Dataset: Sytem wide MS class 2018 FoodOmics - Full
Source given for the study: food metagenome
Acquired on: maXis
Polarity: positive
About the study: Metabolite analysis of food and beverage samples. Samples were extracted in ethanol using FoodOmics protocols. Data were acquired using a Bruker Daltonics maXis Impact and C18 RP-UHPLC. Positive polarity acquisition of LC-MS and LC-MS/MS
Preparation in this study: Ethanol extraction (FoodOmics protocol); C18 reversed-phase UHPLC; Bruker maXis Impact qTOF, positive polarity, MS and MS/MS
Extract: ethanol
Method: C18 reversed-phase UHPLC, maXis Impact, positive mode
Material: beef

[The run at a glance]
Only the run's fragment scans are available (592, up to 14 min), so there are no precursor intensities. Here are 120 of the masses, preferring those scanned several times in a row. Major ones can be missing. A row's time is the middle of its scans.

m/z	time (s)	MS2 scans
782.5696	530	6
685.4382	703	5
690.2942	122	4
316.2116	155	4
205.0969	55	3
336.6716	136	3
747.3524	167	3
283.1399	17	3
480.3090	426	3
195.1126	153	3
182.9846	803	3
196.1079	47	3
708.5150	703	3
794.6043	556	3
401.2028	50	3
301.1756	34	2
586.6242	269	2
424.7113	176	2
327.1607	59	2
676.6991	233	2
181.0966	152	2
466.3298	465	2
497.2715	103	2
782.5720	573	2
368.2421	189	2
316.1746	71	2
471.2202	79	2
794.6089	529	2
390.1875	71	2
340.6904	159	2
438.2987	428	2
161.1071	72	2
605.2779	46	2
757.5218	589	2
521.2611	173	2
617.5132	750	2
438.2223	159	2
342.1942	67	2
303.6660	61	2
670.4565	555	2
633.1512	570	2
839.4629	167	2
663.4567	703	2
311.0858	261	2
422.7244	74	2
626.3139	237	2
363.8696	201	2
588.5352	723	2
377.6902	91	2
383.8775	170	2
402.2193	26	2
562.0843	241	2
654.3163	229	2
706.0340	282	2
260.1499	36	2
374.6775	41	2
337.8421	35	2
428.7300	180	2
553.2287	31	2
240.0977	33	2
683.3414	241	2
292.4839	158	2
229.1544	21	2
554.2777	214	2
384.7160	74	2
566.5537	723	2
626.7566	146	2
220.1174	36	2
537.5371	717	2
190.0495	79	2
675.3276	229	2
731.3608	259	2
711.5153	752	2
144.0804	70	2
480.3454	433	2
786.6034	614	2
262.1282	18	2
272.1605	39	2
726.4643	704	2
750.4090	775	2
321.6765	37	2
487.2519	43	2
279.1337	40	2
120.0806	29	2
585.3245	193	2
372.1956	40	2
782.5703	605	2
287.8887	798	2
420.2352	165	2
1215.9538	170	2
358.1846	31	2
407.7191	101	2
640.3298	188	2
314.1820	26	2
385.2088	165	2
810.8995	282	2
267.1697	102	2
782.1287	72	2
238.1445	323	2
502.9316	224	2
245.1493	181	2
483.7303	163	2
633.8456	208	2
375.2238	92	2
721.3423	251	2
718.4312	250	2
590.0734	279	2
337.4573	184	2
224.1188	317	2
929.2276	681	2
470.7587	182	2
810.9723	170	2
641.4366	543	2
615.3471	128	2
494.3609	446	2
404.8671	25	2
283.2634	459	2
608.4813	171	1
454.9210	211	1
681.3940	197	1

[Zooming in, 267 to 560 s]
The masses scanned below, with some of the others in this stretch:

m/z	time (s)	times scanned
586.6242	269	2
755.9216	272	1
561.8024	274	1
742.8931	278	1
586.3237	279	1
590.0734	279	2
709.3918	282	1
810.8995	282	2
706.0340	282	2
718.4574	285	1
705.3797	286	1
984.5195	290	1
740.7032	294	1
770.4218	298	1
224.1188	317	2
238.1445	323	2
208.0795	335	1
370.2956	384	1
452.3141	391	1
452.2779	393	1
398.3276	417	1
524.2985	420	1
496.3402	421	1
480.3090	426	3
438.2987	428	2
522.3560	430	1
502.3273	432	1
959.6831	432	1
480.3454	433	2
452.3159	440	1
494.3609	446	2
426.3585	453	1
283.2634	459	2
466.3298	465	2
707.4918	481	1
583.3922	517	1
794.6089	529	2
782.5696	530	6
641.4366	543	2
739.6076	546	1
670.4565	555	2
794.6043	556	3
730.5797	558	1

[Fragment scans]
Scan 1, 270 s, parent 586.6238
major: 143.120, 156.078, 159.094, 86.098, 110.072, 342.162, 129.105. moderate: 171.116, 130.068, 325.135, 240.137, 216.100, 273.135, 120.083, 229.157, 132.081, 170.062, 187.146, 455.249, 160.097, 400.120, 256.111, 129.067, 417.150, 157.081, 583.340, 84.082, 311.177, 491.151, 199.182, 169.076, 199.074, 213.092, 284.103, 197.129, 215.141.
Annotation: Small ions: 132.081 C9H10N+, 86.098 C5H12N+, 84.082 C5H10N+. Often a marker: 86.098 (leucine or isoleucine immonium); isomers are possible.

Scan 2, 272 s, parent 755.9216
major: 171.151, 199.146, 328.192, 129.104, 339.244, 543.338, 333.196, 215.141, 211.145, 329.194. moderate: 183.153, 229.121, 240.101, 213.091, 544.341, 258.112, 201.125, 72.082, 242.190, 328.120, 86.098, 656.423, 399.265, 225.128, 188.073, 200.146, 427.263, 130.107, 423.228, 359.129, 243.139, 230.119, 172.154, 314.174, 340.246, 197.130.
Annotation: Small ions: 171.151 C9H19N2O+, 72.082 C4H10N+.

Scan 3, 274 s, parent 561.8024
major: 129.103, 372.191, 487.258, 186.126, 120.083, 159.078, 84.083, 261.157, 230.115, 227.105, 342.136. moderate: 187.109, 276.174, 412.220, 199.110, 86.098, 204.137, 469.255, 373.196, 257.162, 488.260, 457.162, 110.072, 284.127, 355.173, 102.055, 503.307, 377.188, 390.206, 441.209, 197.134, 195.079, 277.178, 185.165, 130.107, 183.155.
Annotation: Small ions: 102.055 C4H8NO2+, 86.098 C5H12N+.

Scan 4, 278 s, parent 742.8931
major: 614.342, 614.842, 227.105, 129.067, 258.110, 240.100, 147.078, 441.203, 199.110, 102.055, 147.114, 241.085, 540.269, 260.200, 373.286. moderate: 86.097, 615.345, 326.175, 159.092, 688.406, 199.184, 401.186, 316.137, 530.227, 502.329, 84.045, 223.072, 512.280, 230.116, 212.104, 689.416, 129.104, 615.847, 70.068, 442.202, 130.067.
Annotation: Small ions: 102.055 C4H8NO2+, 86.097 C5H12N+, 84.045 C4H6NO+. Often a marker: 86.097 (leucine or isoleucine immonium); isomers are possible.

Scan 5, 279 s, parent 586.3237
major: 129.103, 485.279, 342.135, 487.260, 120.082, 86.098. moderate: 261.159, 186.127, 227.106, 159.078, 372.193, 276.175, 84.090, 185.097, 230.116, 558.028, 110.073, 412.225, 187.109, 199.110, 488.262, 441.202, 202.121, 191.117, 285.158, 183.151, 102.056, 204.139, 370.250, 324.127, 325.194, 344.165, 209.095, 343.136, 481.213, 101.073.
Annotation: Small ions: 102.056 C4H8NO2+.

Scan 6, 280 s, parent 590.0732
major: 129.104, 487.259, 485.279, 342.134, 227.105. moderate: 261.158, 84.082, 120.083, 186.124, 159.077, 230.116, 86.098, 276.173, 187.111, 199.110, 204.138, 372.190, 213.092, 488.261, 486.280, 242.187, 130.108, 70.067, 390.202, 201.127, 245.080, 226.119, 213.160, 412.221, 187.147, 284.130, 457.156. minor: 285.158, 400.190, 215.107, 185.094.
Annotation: Small ions: 84.082 C5H10N+. Often a marker: 84.082 (lysine or pipecolate immonium); isomers are possible.

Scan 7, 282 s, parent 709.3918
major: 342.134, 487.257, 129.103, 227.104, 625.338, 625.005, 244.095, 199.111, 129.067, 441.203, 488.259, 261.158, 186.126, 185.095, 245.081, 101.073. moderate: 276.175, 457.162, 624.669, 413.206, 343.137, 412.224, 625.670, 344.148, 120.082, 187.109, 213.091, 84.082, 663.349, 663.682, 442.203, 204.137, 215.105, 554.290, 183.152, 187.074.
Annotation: Precursor loses C2H6O to 663.349. Small ions: 84.082 C5H10N+.

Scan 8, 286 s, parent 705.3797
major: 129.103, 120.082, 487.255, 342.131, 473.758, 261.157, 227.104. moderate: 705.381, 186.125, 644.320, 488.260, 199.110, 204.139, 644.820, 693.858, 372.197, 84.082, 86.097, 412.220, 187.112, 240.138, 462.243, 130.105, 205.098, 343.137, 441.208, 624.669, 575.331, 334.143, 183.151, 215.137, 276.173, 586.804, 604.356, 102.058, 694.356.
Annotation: Small ions: 86.097 C5H12N+, 84.082 C5H10N+. Ranked ion formulas (unconfirmed): C33H57N2O14+ 0.08.

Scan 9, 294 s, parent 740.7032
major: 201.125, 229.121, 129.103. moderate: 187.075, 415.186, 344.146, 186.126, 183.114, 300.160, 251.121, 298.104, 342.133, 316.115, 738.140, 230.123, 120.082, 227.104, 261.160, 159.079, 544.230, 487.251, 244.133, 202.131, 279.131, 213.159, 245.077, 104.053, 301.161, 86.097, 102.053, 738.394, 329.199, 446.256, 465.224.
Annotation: Ranked ion formulas (unconfirmed): C48H90N3O2+ 0.52. If C48H90N3O2+: assigned product ions: 261.160 C15H21N2O2+, 244.133 C15H18NO2+, 213.159 C11H21N2O2+, 187.075 C12H11O2+, 186.126 C13H16N+, 183.114 C9H15N2O2+, 86.097 C5H12N+.

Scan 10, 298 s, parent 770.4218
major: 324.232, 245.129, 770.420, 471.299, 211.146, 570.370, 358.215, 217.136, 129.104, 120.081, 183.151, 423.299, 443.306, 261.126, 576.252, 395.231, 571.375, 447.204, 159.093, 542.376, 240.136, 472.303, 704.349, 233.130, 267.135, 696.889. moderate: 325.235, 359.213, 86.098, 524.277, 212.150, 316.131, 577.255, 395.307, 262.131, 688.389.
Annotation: Small ions: 86.098 C5H12N+. Often a marker: 86.098 (leucine or isoleucine immonium); isomers are possible.

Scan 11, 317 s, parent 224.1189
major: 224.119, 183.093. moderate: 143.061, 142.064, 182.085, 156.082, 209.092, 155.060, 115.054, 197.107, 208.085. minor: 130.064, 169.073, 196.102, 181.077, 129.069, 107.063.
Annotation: Level 4: C14H14N3+.
Peak formulas, by exact mass: 224.119 precursor; 208.085 C13H10N3+ loss of CH4; 197.107 C13H13N2+ loss of HCN; 183.093 C12H11N2+ loss of C2H3N; 181.077 C12H9N2+ loss of C2H5N; 156.082 C11H10N+ loss of C3H4N2; 155.060 C10H7N2+ loss of C4H7N; 143.061 C9H7N2+ loss of C5H7N; 142.064 C10H8N+ loss of C4H6N2; 130.064 C9H8N+ loss of C5H6N2; 129.069 C10H9+ loss of C4H5N3; 115.054 C9H7+ loss of C5H7N3

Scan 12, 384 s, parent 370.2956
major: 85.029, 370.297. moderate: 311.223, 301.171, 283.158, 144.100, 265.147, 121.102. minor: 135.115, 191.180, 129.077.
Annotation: Tentatively the lipid CAR 14:1 (C21H40NO4, [M]+). Estimated probability 0.56.
Peak formulas, by exact mass: 370.297 precursor; 311.223 C18H31O4+ loss of C3H9N; 191.180 C14H23+ loss of C7H17NO4; 121.102 C9H13+; 85.029 C4H5O2+

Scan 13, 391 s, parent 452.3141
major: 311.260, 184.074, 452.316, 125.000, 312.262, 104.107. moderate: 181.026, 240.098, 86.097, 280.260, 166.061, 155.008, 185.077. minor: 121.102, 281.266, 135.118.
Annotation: Tentatively the lipid LPC O-14:1 (C22H46NO6P, [M+H]+). Estimated probability 0.59.
Peak formulas, by exact mass: 452.316 precursor; 311.260 C19H35O3+; 240.098 C8H19NO5P+; 184.074 C5H15NO4P+; 181.026 C5H10O5P+; 166.061 C5H13NO3P+; 135.118 C10H15+; 125.000 C2H6O4P+; 121.102 C9H13+; 104.107 C5H14NO+; 86.097 C5H12N+

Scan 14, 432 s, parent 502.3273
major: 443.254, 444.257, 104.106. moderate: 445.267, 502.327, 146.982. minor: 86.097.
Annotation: C24H50NO6P, [M+Na]+: LPC O-16:1 or an isomer (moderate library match).
Peak formulas, by exact mass: 502.327 precursor; 445.267 C21H43NaO6P+ loss of C3H7N; 443.254 C21H41NaO6P+ loss of C3H9N; 146.982 C2H5NaO4P+; 104.106 C5H14NO+; 86.097 C5H12N+

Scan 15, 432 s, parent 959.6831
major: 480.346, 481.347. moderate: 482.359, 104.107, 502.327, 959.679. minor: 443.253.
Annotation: Elutes with scan 14, and the two masses fit one molecule, C24H50NO6P, as [M+Na]+ there and [2M+H]+ here. The ion is then C48H101N2O12P2+.
Peak formulas, by exact mass: 959.679 precursor; 104.107 C5H14NO+

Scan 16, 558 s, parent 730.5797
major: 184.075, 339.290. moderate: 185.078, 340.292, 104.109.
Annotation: Ion formula probably C41H81NO7P+.
Peak formulas, by exact mass: 339.290 C21H39O3+

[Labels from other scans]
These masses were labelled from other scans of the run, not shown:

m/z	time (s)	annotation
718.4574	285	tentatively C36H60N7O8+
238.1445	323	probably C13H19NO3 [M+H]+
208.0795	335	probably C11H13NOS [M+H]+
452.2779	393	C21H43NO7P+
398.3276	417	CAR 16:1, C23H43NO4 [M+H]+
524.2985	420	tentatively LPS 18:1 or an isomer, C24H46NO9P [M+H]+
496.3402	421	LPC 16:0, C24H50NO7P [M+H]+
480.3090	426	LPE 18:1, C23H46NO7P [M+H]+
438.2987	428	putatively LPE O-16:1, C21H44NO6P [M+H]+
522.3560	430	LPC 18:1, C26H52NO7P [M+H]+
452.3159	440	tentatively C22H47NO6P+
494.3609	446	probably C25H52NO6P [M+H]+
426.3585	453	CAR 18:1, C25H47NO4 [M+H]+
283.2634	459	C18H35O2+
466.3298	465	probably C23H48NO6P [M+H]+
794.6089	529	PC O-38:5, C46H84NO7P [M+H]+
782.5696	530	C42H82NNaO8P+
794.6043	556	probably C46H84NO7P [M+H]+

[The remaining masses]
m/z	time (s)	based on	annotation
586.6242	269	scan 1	unknown
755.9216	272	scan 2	unknown
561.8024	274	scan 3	unknown
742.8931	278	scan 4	unknown
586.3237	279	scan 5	unknown
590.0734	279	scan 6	unknown
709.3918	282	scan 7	unknown
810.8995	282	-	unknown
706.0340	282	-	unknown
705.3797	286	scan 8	unknown
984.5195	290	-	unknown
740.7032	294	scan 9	unknown
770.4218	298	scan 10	unknown
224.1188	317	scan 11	C14H14N3+
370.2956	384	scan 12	tentatively CAR 14:1, C21H40NO4 [M]+
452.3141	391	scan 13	tentatively LPC O-14:1, C22H46NO6P [M+H]+
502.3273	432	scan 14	tentatively LPC O-16:1 or an isomer, C24H50NO6P [M+Na]+
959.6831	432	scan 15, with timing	probably [2M+H]+ of the molecule that gives 502.3273 (tentatively LPC O-16:1 or an isomer)
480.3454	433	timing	probably [M+H]+ of the molecule that gives 502.3273 (tentatively LPC O-16:1 or an isomer)
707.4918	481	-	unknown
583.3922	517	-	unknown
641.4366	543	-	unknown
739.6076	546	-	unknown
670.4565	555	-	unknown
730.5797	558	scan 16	tentatively C41H81NO7P+

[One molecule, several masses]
- At 432 s, 3 masses probably come from one molecule, tentatively LPC O-16:1 or an isomer (C24H50NO6P): 502.3273 [M+Na]+, 480.3454 [M+H]+ and 959.6831 [2M+H]+.